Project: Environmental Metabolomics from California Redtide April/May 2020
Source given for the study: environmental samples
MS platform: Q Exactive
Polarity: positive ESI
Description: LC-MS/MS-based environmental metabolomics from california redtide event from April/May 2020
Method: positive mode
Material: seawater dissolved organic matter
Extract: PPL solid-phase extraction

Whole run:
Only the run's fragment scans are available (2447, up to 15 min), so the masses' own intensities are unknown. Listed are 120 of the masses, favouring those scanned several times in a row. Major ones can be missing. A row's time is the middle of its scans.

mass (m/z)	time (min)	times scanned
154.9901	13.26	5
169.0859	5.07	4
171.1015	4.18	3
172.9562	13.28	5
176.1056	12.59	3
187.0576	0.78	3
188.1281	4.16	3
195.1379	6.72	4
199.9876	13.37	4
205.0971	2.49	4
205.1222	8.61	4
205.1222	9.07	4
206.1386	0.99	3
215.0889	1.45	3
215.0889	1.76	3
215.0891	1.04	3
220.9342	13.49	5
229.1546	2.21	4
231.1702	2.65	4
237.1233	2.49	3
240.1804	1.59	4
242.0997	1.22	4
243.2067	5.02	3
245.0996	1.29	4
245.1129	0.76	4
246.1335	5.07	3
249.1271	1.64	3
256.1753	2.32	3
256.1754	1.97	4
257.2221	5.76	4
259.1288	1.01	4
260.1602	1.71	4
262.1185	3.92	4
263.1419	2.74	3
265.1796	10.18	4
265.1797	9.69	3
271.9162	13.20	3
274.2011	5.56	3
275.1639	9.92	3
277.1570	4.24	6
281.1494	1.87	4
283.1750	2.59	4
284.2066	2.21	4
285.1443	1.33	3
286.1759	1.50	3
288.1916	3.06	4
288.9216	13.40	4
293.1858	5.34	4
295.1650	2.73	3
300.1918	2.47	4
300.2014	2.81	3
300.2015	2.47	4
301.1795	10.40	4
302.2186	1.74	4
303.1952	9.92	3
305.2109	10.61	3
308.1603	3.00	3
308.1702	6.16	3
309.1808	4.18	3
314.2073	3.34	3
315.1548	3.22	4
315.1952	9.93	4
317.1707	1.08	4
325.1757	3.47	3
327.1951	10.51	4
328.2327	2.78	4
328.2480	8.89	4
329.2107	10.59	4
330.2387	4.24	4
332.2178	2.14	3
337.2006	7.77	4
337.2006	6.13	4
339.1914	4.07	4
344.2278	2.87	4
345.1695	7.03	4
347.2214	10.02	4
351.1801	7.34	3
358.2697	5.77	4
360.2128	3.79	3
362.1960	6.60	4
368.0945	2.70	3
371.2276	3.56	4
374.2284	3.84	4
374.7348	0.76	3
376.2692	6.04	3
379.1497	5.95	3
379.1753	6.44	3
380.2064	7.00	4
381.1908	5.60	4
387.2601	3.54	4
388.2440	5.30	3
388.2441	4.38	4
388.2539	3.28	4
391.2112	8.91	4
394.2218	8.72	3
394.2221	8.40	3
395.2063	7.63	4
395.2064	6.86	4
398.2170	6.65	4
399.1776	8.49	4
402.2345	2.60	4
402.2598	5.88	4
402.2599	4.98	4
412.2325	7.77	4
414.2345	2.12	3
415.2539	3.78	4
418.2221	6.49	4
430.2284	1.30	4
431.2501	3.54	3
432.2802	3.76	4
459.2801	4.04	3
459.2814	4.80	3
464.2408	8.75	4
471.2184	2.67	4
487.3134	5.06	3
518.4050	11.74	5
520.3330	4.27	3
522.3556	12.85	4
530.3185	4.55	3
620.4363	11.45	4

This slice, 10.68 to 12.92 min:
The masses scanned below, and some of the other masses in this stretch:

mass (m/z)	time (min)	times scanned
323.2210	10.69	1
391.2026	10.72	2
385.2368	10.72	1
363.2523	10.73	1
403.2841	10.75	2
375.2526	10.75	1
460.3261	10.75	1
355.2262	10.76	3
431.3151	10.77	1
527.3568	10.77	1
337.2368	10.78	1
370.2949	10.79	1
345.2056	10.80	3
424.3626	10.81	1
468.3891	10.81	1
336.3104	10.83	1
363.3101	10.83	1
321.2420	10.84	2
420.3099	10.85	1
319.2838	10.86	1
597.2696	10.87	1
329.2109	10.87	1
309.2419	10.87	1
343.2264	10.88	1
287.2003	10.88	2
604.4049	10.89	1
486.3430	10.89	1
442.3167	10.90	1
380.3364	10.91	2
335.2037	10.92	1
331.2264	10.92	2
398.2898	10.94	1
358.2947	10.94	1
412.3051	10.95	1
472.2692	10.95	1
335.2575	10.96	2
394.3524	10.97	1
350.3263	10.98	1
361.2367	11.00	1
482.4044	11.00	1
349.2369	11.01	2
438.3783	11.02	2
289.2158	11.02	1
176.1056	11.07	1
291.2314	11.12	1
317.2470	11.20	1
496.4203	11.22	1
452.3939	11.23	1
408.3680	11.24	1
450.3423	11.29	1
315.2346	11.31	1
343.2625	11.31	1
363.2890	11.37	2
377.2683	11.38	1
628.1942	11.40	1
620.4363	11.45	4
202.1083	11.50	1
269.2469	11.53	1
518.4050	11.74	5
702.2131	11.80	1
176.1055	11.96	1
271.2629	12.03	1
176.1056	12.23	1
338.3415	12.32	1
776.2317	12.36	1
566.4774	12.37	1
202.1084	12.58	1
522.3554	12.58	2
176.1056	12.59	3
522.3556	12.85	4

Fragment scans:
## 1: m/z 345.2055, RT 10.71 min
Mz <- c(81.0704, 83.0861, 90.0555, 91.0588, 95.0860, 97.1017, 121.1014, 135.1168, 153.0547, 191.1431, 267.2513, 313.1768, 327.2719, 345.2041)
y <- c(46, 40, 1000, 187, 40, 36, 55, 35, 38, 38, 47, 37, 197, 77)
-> Ion formula C21H29O4+; adduct and structure open. This scan alone may not settle the call. Some main peaks are unassigned, so the spectrum may be mixed.

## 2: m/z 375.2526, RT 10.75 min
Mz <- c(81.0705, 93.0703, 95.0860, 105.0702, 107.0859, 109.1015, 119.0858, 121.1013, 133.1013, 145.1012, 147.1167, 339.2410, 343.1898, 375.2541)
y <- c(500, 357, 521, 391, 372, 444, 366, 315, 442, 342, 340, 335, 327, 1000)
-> Likely formula C23H34O4 ([M+H]+, ion C23H35O4+). Confidence 0.85.
Annotated peaks: 81.0705 = C6H9+ | 93.0703 = C7H9+ | 95.0860 = C7H11+ | 105.0702 = C8H9+ | 107.0859 = C8H11+ | 109.1015 = C8H13+ | 119.0858 = C9H11+ | 147.1167 = C11H15+ | 375.2541 = precursor
Possible structures for C23H34O4 [M+H]+ (probability): Rostafuroxin, CC12CCC(O)CC1CCC1C2CCC2(C)C(O)(c3ccoc3)CCC12O (16%) | acalycigorgin D, C=C1CCC=C(C)CCC2C(=CCC=C(C)C)C(OC)OC(OC(C)=O)C12 (4%) | C=C1CC23CCC4C(C)(C(=O)OC)CCCC4(C)C2CCC1(OC(C)=O)C3 (4%) | not listed (76%)

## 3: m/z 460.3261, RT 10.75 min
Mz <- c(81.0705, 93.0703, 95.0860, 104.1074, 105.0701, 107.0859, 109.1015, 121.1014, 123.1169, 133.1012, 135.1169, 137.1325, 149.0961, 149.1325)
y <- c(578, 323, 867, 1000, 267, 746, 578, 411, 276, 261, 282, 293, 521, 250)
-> Ion formula C24H46NO7+; adduct and structure open. Confidence 0.91.
Annotated peaks: 81.0705 = C6H9+ | 93.0703 = C7H9+ | 95.0860 = C7H11+ | 105.0701 = C8H9+ | 107.0859 = C8H11+ | 109.1015 = C8H13+ | 123.1169 = C9H15+ | 135.1169 = C10H15+ | 137.1325 = C10H17+ | 149.0961 = C10H13O+ | 149.1325 = C11H17+

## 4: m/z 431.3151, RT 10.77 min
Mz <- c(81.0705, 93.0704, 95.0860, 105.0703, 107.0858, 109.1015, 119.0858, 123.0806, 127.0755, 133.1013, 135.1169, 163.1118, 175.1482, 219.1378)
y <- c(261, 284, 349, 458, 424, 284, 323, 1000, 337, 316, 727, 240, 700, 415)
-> Ion formula C27H43O4+; adduct and structure open. Confidence 1.00.
Annotated peaks: 81.0705 = C6H9+ | 93.0704 = C7H9+ | 95.0860 = C7H11+ | 105.0703 = C8H9+ | 107.0858 = C8H11+ | 109.1015 = C8H13+ | 119.0858 = C9H11+ | 123.0806 = C8H11O+ | 127.0755 = C7H11O2+ | 135.1169 = C10H15+ | 163.1118 = C11H15O+ | 175.1482 = C13H19+ | 219.1378 = C14H19O2+

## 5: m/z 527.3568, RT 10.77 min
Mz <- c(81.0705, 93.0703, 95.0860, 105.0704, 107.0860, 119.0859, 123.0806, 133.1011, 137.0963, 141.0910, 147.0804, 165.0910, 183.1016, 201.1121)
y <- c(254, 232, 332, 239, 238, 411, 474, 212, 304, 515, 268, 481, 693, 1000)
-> Best ion formula, uncertain: C29H51O8+. Confidence 0.61.
Annotated peaks: 81.0705 = C6H9+ | 93.0703 = C7H9+ | 95.0860 = C7H11+ | 105.0704 = C8H9+ | 107.0860 = C8H11+ | 119.0859 = C9H11+ | 123.0806 = C8H11O+ | 137.0963 = C9H13O+ | 141.0910 = C8H13O2+ | 147.0804 = C10H11O+ | 165.0910 = C10H13O2+ | 183.1016 = C10H15O3+ | 201.1121 = C10H17O4+

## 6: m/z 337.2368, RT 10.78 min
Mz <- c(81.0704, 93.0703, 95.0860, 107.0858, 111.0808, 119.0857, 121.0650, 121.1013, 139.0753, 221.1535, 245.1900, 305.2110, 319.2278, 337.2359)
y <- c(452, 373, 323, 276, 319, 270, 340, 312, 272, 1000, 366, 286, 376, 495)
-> Likely formula C20H32O4 ([M+H]+, ion C20H33O4+). Confidence 0.85.
Annotated peaks: 81.0704 = C6H9+ | 93.0703 = C7H9+ | 95.0860 = C7H11+ | 107.0858 = C8H11+ | 111.0808 = C7H11O+ | 119.0857 = C9H11+ | 121.0650 = C8H9O+ | 139.0753 = C8H11O2+ loss of C12H22O2 | 221.1535 = C14H21O2+ loss of C6H12O2 | 245.1900 = C17H25O+ loss of C3H8O3 | 305.2110 = C19H29O3+ loss of CH4O | 319.2278 = C20H31O3+ loss of H2O | 337.2359 = precursor

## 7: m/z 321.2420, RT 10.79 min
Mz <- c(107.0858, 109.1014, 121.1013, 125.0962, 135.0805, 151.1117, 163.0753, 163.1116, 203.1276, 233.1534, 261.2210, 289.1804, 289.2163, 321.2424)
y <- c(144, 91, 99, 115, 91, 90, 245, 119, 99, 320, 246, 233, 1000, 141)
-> Likely formula C20H32O3 ([M+H]+, ion C20H33O3+). Confidence 0.86.
Annotated peaks: 107.0858 = C8H11+ | 109.1014 = C8H13+ | 125.0962 = C8H13O+ loss of C12H20O2 | 151.1117 = C10H15O+ loss of C10H18O2 | 163.0753 = C10H11O2+ loss of C10H22O | 163.1116 = C11H15O+ loss of C9H18O2 | 233.1534 = C15H21O2+ loss of C5H12O | 261.2210 = C18H29O+ loss of C2H4O2 | 289.2163 = C19H29O2+ loss of CH4O | 321.2424 = precursor

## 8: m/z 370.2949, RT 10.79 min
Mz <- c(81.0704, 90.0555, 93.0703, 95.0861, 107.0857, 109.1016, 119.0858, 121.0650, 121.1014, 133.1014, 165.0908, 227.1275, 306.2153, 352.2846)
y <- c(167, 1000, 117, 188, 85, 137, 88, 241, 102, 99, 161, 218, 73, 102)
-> Ion formula C21H40NO4+; adduct and structure open. This scan alone may not settle the call. Confidence 0.97.
Annotated peaks: 81.0704 = C6H9+ | 93.0703 = C7H9+ | 95.0861 = C7H11+ | 107.0857 = C8H11+ | 109.1016 = C8H13+ | 119.0858 = C9H11+ | 121.0650 = C8H9O+ | 165.0908 = C10H13O2+ | 227.1275 = C12H19O4+ loss of C9H21N | 352.2846 = C21H38NO3+ loss of H2O

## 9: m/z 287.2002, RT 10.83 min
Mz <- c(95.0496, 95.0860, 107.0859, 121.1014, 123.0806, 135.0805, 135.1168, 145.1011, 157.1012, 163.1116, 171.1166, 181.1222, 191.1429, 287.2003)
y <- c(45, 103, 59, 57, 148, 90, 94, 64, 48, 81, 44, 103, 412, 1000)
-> Ion formula C19H27O2+; adduct and structure open. Confidence 1.00.
Annotated peaks: 95.0496 = C6H7O+ loss of C13H20O | 95.0860 = C7H11+ loss of C12H16O2 | 107.0859 = C8H11+ loss of C11H16O2 | 123.0806 = C8H11O+ loss of C11H16O | 135.1168 = C10H15+ loss of C9H12O2 | 157.1012 = C12H13+ loss of C7H14O2 | 163.1116 = C11H15O+ loss of C8H12O | 171.1166 = C13H15+ loss of C6H12O2 | 181.1222 = C11H17O2+ loss of C8H10 | 191.1429 = C13H19O+ loss of C6H8O | 287.2003 = precursor

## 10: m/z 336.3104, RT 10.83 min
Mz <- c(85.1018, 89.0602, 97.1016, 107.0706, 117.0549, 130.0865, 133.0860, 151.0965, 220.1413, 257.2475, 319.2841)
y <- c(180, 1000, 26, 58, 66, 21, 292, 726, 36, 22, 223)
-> Likely Triethylene Glycol Monododecyl Ether, CCCCCCCCCCCCOCCOCCOCCO or a close isomer (C18H38O4, [M+NH4]+). Confidence 0.72.
Annotated peaks: 85.1018 = C6H13+ | 107.0706 = C4H11O3+ | 117.0549 = C5H9O3+ | 151.0965 = C6H15O4+ loss of C12H27N | 319.2841 = C18H39O4+ loss of NH3

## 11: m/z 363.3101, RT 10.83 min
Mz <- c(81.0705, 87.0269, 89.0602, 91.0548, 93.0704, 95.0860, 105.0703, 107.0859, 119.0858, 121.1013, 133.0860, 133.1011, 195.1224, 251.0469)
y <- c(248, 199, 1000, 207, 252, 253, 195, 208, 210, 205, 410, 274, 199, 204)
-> Likely 3,6,9,12-Tetraoxatetracosan-1-ol, CCCCCCCCCCCCOCCOCCOCCOCCO or a close isomer (C20H42O5, [M+H]+). Confidence 0.74.
Annotated peaks: 81.0705 = C6H9+ | 91.0548 = C7H7+ | 93.0704 = C7H9+ | 95.0860 = C7H11+ | 105.0703 = C8H9+ | 107.0859 = C8H11+ | 119.0858 = C9H11+ | 195.1224 = C8H19O5+ loss of C12H24
Possible structures for C20H42O5 [M+H]+ (probability): 3,6,9,12-Tetraoxatetracosan-1-ol, CCCCCCCCCCCCOCCOCCOCCOCCO (21%) | not listed (79%)

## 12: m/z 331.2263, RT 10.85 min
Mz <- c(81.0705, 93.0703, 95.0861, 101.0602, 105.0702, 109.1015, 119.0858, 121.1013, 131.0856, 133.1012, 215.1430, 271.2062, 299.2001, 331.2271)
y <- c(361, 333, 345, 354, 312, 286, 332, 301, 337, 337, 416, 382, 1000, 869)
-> Ion formula C21H31O3+; adduct and structure open. Confidence 1.00.
Annotated peaks: 81.0705 = C6H9+ | 93.0703 = C7H9+ | 95.0861 = C7H11+ | 101.0602 = C5H9O2+ | 105.0702 = C8H9+ | 109.1015 = C8H13+ | 119.0858 = C9H11+ | 215.1430 = C15H19O+ loss of C6H12O2 | 271.2062 = C19H27O+ loss of C2H4O2 | 299.2001 = C20H27O2+ loss of CH4O | 331.2271 = precursor

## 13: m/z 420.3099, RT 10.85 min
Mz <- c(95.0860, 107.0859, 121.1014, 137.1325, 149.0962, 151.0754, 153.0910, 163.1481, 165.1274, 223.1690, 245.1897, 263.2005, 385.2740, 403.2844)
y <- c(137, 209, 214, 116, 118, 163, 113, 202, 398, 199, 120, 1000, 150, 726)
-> Ion formula C25H42NO4+; adduct and structure open. Confidence 0.98.
Annotated peaks: 95.0860 = C7H11+ | 107.0859 = C8H11+ | 137.1325 = C10H17+ | 149.0962 = C10H13O+ | 151.0754 = C9H11O2+ | 153.0910 = C9H13O2+ | 163.1481 = C12H19+ | 165.1274 = C11H17O+ | 223.1690 = C14H23O2+ loss of C11H19NO2 | 245.1897 = C17H25O+ loss of C8H17NO3 | 263.2005 = C17H27O2+ loss of C8H15NO2 | 385.2740 = C25H37O3+ loss of H2O + NH3 | 403.2844 = C25H39O4+ loss of NH3

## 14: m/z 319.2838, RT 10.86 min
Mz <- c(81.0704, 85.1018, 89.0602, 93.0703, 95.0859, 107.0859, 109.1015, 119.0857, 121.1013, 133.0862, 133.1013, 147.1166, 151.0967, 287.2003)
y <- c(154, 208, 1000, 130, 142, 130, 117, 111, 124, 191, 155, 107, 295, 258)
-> Appears at about the same time as scan 10, and the two masses fit one molecule, C18H38O4, as [M+NH4]+ there and [M+H]+ here. The ion is then C18H39O4+.
Annotated peaks: 81.0704 = C6H9+ | 85.1018 = C6H13+ | 93.0703 = C7H9+ | 95.0859 = C7H11+ | 107.0859 = C8H11+ | 109.1015 = C8H13+ | 119.0857 = C9H11+ | 147.1166 = C11H15+ | 151.0967 = C6H15O4+ loss of C12H24
Possible structures for C18H38O4 [M+H]+ (probability): Triethylene Glycol Monododecyl Ether, CCCCCCCCCCCCOCCOCCOCCO (13%) | not listed (87%)

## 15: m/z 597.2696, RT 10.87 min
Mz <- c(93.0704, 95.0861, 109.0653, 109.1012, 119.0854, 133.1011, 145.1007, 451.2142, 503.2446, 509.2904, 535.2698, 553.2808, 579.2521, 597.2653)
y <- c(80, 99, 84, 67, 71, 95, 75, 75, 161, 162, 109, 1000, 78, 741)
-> Neutral losses: CO2 to 553.2808. By mass alone: 119.0854 C9H11+, 109.1012 C8H13+, 109.0653 C7H9O+, 95.0861 C7H11+. Formula: undetermined. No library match.

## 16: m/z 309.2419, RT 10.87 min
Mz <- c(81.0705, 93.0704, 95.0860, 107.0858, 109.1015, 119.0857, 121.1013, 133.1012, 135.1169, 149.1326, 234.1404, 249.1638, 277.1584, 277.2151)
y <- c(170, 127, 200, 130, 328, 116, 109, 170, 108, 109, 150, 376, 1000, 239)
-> Likely formula C19H32O3 ([M+H]+, ion C19H33O3+).

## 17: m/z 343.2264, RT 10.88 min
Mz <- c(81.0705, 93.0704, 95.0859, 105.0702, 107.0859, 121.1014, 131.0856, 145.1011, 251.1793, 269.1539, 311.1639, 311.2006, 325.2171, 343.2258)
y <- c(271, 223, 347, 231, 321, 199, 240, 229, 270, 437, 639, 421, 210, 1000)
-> Ion formula C22H31O3+; adduct and structure open. Confidence 1.00.
Annotated peaks: 81.0705 = C6H9+ | 93.0704 = C7H9+ | 95.0859 = C7H11+ | 105.0702 = C8H9+ | 107.0859 = C8H11+ | 251.1793 = C19H23+ loss of C3H8O3 | 269.1539 = C18H21O2+ loss of C4H10O | 311.2006 = C21H27O2+ loss of CH4O | 325.2171 = C22H29O2+ loss of H2O | 343.2258 = precursor
Possible structures for C22H32O4 [M+H-H2O]+ (probability): Iloprost, CC#CCC(C)C(O)C=CC1C(O)CC2CC(=CCCCC(=O)O)CC21 (18%) | not listed (82%)

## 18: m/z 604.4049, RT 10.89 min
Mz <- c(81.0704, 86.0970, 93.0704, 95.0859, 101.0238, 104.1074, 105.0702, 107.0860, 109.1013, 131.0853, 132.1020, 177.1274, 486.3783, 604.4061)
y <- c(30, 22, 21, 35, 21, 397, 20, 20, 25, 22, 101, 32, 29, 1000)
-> Formula candidates: C31H58NO10+, score 0.72. Assuming C31H58NO10+: peaks explained: 486.3783 C27H52NO6+, 177.1274 C12H17O+, 109.1013 C8H13+, 107.0860 C8H11+, 105.0702 C8H9+, 101.0238 C4H5O3+, 95.0859 C7H11+, 93.0704 C7H9+, 81.0704 C6H9+. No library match.

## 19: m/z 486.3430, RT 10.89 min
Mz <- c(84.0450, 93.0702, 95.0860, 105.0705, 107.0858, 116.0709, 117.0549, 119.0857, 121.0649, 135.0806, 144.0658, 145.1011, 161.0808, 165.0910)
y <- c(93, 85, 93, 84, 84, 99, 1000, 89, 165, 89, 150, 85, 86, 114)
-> Tentatively CCCCCCCCCc1ccc(OCCOCCOCCOCCOCC(=O)OC)cc1 or a related isomer (C26H44O7, [M+NH4]+). Confidence 0.51.
Annotated peaks: 93.0702 = C7H9+ | 95.0860 = C7H11+ | 105.0705 = C8H9+ | 107.0858 = C8H11+ | 117.0549 = C5H9O3+ | 119.0857 = C9H11+ | 121.0649 = C8H9O+ | 161.0808 = C7H13O4+ | 165.0910 = C10H13O2+

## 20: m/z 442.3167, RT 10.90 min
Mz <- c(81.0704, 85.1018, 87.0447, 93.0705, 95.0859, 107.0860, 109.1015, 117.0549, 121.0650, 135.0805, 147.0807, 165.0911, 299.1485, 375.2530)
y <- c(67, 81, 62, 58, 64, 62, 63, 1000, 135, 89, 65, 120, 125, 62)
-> Tentatively CCCCCCCCCc1ccc(OCCOCCOCCOCC(=O)OC)cc1 or a related isomer (C24H40O6, [M+NH4]+). Confidence 0.51.
Annotated peaks: 81.0704 = C6H9+ | 85.1018 = C6H13+ | 87.0447 = C4H7O2+ | 93.0705 = C7H9+ | 95.0859 = C7H11+ | 107.0860 = C8H11+ | 109.1015 = C8H13+ | 117.0549 = C5H9O3+ | 121.0650 = C8H9O+ | 147.0807 = C10H11O+ | 165.0911 = C10H13O2+ | 299.1485 = C15H23O6+ loss of C9H21N | 375.2530 = C23H35O4+
Possible structures for C24H40O6 [M+NH4]+ (probability): CCCCCCCCCc1ccc(OCCOCCOCCOCC(=O)OC)cc1 (17%) | not listed (83%)

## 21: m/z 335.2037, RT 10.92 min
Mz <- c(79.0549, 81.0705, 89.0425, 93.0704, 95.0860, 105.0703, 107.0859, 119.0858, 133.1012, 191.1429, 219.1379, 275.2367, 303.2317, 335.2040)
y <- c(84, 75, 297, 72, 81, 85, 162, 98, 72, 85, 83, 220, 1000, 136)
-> By mass alone: 119.0858 C9H11+, 107.0859 C8H11+, 105.0703 C8H9+, 95.0860 C7H11+, 93.0704 C7H9+. Formula candidates: C20H31O2S+, score 0.33. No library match.

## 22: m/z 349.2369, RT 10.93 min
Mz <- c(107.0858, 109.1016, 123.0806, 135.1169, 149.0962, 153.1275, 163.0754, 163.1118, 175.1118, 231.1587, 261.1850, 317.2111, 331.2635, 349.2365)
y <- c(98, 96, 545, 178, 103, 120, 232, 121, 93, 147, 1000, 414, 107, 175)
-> Ion formula C21H33O4+; adduct and structure open. Confidence 0.99.
Annotated peaks: 107.0858 = C8H11+ | 109.1016 = C8H13+ | 123.0806 = C8H11O+ | 135.1169 = C10H15+ | 149.0962 = C10H13O+ | 153.1275 = C10H17O+ loss of C11H16O3 | 163.0754 = C10H11O2+ loss of C11H22O2 | 163.1118 = C11H15O+ loss of C10H18O3 | 175.1118 = C12H15O+ loss of C9H18O3 | 231.1587 = C12H23O4+ loss of C9H10 | 261.1850 = C17H25O2+ loss of C4H8O2 | 317.2111 = C20H29O3+ loss of CH4O | 349.2365 = precursor

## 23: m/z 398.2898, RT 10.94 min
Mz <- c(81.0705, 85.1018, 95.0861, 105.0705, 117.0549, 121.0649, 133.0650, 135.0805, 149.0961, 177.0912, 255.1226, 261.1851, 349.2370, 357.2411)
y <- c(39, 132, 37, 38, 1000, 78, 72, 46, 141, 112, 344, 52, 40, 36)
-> Likely formula C22H36O5 ([M+NH4]+, ion C22H40NO5+). Confidence 0.97.
Annotated peaks: 85.1018 = C6H13+ | 117.0549 = C5H9O3+ | 121.0649 = C8H9O+ | 133.0650 = C9H9O+ | 149.0961 = C10H13O+ | 177.0912 = C11H13O2+ | 255.1226 = C13H19O5+ loss of C9H21N

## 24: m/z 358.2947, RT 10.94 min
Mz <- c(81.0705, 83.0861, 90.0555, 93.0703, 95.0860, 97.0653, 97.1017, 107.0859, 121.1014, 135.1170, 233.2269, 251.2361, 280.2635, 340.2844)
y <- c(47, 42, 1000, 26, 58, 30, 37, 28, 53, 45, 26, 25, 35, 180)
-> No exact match. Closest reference: 2-(3-hydroxyheptadecanamido)acetic acid, CCCCCCCCCCCCCCC(O)CC(=O)NCC(=O)O ([M+H]+ 344.2795), shifted by +14.0157 (+CH2). That gives C20H39NO4 ([M+H]+). Most simply one more CH2 (methylated form or homolog), position undetermined. Treat the relationship as a lead only.
Annotated peaks: 81.0705 = C6H9+ | 83.0861 = C6H11+ | 90.0555 = C3H8NO2+ | 93.0703 = C7H9+ | 95.0860 = C7H11+ | 97.0653 = C6H9O+ | 97.1017 = C7H13+ | 107.0859 = C8H11+ | 135.1170 = C10H15+ | 233.2269 = C17H29+ | 280.2635 = C18H34NO+ loss of C2H6O3 | 340.2844 = C20H38NO3+ loss of H2O

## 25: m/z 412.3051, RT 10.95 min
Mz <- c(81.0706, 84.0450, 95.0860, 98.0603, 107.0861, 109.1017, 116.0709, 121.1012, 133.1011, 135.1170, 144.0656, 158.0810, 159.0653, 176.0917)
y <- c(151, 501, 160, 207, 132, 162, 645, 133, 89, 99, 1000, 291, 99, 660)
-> Likely formula C23H41NO5 ([M+H]+, ion C23H42NO5+). Confidence 0.84.
Annotated peaks: 81.0706 = C6H9+ | 84.0450 = C4H6NO+ | 95.0860 = C7H11+ | 98.0603 = C5H8NO+ | 107.0861 = C8H11+ | 109.1017 = C8H13+ | 116.0709 = C5H10NO2+ | 135.1170 = C10H15+ | 144.0656 = C6H10NO3+ | 158.0810 = C7H12NO3+ | 159.0653 = C7H11O4+ | 176.0917 = C7H14NO4+
Possible structures for C23H41NO5 [M+H]+ (probability): CCCCCCCCCCCCCC=CC(=O)NC(CCC(=O)OC)C(=O)OC (in silico) (11%) | not listed (89%)

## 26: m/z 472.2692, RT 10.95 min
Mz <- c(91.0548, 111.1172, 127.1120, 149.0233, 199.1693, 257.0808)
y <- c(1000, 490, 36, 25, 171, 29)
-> Ion formula C27H38NO6+; adduct and structure open. Confidence 1.00.
Annotated peaks: 91.0548 = C7H7+ | 111.1172 = C8H15+ | 199.1693 = C12H23O2+

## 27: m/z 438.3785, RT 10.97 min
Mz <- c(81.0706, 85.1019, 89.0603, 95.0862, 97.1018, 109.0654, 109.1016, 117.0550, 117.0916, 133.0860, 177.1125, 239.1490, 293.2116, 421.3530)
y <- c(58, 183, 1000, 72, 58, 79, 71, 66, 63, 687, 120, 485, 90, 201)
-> Likely formula C23H48O6 ([M+NH4]+, ion C23H52NO6+). Confidence 0.95. Likely class: Organooxygen compounds.
Annotated peaks: 81.0706 = C6H9+ | 85.1019 = C6H13+ | 95.0862 = C7H11+ | 97.1018 = C7H13+ | 109.0654 = C7H9O+ | 109.1016 = C8H13+ | 117.0550 = C5H9O3+ | 117.0916 = C6H13O2+ | 239.1490 = C10H23O6+ loss of C13H29N | 421.3530 = C23H49O6+ loss of NH3

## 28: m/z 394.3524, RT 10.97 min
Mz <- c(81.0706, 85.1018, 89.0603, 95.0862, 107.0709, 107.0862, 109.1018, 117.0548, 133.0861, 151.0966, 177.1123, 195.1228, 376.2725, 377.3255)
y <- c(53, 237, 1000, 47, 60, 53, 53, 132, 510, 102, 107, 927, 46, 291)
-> Likely formula C21H44O5 ([M+NH4]+, ion C21H48NO5+). Confidence 0.93. Likely class: Organooxygen compounds.
Annotated peaks: 81.0706 = C6H9+ | 85.1018 = C6H13+ | 95.0862 = C7H11+ | 107.0709 = C4H11O3+ | 107.0862 = C8H11+ | 109.1018 = C8H13+ | 117.0548 = C5H9O3+ | 151.0966 = C6H15O4+ | 195.1228 = C8H19O5+ loss of C13H29N | 377.3255 = C21H45O5+ loss of NH3
Possible structures for C21H44O5 [M+NH4]+ (probability): 2-[2-[2-(2-tridecoxyethoxy)ethoxy]ethoxy]ethanol, CCCCCCCCCCCCCOCCOCCOCCOCCO (13%) | 2-[2-[2-(2-tridecan-7-yloxyethoxy)ethoxy]ethoxy]ethanol, CCCCCCC(CCCCCC)OCCOCCOCCOCCO (6%) | CCCCCCCCCCCC(C)OCCOCCOCCOCCO (in silico) (4%) | not listed (77%)

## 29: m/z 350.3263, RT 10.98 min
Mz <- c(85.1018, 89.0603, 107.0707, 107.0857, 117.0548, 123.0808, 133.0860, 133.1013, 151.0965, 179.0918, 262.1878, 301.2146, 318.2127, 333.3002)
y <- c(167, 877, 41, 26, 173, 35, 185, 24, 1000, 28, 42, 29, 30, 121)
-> Likely formula C19H40O4 ([M+NH4]+, ion C19H44NO4+). Confidence 0.97.
Annotated peaks: 85.1018 = C6H13+ | 107.0707 = C4H11O3+ | 117.0548 = C5H9O3+ | 151.0965 = C6H15O4+ loss of C13H29N | 333.3002 = C19H41O4+ loss of NH3
Possible structures for C19H40O4 [M+NH4]+ (probability): 2-[2-(2-tridecoxyethoxy)ethoxy]ethanol, CCCCCCCCCCCCCOCCOCCOCCO (48%) | not listed (52%)

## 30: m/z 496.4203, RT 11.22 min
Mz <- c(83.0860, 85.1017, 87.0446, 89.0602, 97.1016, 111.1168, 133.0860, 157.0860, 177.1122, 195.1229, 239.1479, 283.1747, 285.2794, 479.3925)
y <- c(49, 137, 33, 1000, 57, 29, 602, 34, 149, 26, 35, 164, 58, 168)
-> Tentatively 3,6,9,12,15,18-Hexaoxadotriacontan-1-ol, CCCCCCCCCCCCCCOCCOCCOCCOCCOCCOCCO or a related isomer (C26H54O7, [M+NH4]+). Confidence 0.59.
Annotated peaks: 83.0860 = C6H11+ | 85.1017 = C6H13+ | 97.1016 = C7H13+ | 283.1747 = C12H27O7+

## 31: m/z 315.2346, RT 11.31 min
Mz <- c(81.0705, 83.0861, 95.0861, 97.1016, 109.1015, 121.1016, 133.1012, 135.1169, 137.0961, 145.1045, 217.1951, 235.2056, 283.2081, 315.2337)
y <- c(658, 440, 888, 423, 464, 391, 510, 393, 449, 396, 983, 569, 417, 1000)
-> Neutral losses: CH4O to 283.2081. By mass alone: 109.1015 C8H13+, 97.1016 C7H13+, 95.0861 C7H11+. Formula: undetermined. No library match.

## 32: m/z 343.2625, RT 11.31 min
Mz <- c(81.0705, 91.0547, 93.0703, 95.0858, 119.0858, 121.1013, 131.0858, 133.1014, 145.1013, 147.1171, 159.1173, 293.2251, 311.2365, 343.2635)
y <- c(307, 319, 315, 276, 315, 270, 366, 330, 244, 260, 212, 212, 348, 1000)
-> A weak lead: FA 22:6 methyl ester, C23H34O2, [M+H]+. Confidence 0.50.
Annotated peaks: 81.0705 = C6H9+ | 91.0547 = C7H7+ | 93.0703 = C7H9+ | 95.0858 = C7H11+ | 119.0858 = C9H11+ | 147.1171 = C11H15+ loss of C12H20O2 | 159.1173 = C12H15+ loss of C11H20O2 | 311.2365 = C22H31O+ loss of CH4O | 343.2635 = precursor

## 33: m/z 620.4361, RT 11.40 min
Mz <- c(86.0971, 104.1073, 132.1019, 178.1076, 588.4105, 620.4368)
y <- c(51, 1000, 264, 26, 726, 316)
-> Neutral losses: CH4O to 588.4105. By mass alone: 132.1019 C6H14NO2+, 104.1073 C5H14NO+. Possible markers: 104.1073 (choline). Formula candidates: C32H62NO10+, score 0.75. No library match.

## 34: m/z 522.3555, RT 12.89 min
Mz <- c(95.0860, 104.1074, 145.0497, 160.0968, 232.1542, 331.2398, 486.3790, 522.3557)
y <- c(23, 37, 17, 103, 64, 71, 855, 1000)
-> Neutral losses: HCl to 486.3790. By mass alone: 160.0968 C7H14NO3+. Formula: undetermined. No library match.

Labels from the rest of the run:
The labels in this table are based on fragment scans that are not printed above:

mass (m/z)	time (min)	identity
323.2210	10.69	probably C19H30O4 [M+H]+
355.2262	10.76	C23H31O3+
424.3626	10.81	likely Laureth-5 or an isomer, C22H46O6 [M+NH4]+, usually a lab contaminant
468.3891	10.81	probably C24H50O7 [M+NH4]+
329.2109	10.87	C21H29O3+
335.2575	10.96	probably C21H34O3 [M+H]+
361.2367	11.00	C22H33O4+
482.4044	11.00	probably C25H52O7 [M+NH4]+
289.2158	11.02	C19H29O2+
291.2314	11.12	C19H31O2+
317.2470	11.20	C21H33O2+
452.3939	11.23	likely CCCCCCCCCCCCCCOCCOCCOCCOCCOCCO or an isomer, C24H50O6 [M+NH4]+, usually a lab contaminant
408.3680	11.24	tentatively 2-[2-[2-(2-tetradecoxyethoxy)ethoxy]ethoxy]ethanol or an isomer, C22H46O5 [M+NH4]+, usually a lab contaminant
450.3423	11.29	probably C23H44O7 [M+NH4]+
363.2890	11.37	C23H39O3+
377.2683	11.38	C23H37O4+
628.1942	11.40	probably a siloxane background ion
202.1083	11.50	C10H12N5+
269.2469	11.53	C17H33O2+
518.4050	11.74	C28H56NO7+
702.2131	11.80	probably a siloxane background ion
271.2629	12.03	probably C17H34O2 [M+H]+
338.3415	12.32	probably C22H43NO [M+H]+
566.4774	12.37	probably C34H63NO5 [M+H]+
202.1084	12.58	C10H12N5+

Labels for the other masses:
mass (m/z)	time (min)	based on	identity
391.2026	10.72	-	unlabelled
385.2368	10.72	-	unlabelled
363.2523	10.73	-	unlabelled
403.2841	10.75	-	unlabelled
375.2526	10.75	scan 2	probably C23H34O4 [M+H]+
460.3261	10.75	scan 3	C24H46NO7+
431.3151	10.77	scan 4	C27H43O4+
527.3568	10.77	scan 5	tentatively C29H51O8+
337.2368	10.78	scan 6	probably C20H32O4 [M+H]+
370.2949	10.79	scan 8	probably C21H40NO4+
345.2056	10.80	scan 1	probably C21H29O4+ (the spectrum may be mixed)
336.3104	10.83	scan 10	likely Triethylene Glycol Monododecyl Ether or an isomer, C18H38O4 [M+NH4]+, usually a lab contaminant
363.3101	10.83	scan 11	likely 3,6,9,12-Tetraoxatetracosan-1-ol or an isomer, C20H42O5 [M+H]+, usually a lab contaminant
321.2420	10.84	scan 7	probably C20H32O3 [M+H]+
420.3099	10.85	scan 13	C25H42NO4+
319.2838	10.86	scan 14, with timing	probably [M+H]+ of the molecule that gives 336.3104 (likely Triethylene Glycol Monododecyl Ether or an isomer), usually a lab contaminant
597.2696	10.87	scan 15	unlabelled
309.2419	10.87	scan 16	probably C19H32O3 [M+H]+
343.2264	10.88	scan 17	C22H31O3+
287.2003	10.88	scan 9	C19H27O2+
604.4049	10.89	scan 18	unlabelled
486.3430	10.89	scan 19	tentatively CCCCCCCCCc1ccc(OCCOCCOCCOCCOCC(=O)OC)cc1 or an isomer, C26H44O7 [M+NH4]+, usually a lab contaminant
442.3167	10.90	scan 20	tentatively CCCCCCCCCc1ccc(OCCOCCOCCOCC(=O)OC)cc1 or an isomer, C24H40O6 [M+NH4]+, usually a lab contaminant
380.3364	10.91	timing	probably [M+NH4]+ of the molecule that gives 363.3101 (likely 3,6,9,12-Tetraoxatetracosan-1-ol or an isomer), usually a lab contaminant
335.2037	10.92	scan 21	unlabelled
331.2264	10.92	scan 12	C21H31O3+
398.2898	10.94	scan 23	probably C22H36O5 [M+NH4]+
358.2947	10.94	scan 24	probably C20H39NO4 [M+H]+
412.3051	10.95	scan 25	probably C23H41NO5 [M+H]+
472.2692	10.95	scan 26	C27H38NO6+
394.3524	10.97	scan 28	probably C21H44O5 [M+NH4]+
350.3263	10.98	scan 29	probably C19H40O4 [M+NH4]+
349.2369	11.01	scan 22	C21H33O4+
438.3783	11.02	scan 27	probably C23H48O6 [M+NH4]+
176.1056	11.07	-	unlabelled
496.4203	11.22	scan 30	tentatively 3,6,9,12,15,18-Hexaoxadotriacontan-1-ol or an isomer, C26H54O7 [M+NH4]+, usually a lab contaminant
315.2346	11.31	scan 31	unlabelled
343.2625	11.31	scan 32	tentatively FA 22:6 methyl ester, C23H34O2 [M+H]+
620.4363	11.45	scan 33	unlabelled
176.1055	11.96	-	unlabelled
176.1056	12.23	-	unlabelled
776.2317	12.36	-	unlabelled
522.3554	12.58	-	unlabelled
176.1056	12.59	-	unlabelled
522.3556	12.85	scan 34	unlabelled

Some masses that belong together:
- At 10.83 min, 2 masses probably come from one molecule, likely Triethylene Glycol Monododecyl Ether or an isomer (C18H38O4), usually a lab contaminant: 336.3104 [M+NH4]+ and 319.2838 [M+H]+.
- At 10.83 min, 2 masses probably come from one molecule, likely 3,6,9,12-Tetraoxatetracosan-1-ol or an isomer (C20H42O5), usually a lab contaminant: 363.3101 [M+H]+ and 380.3364 [M+NH4]+.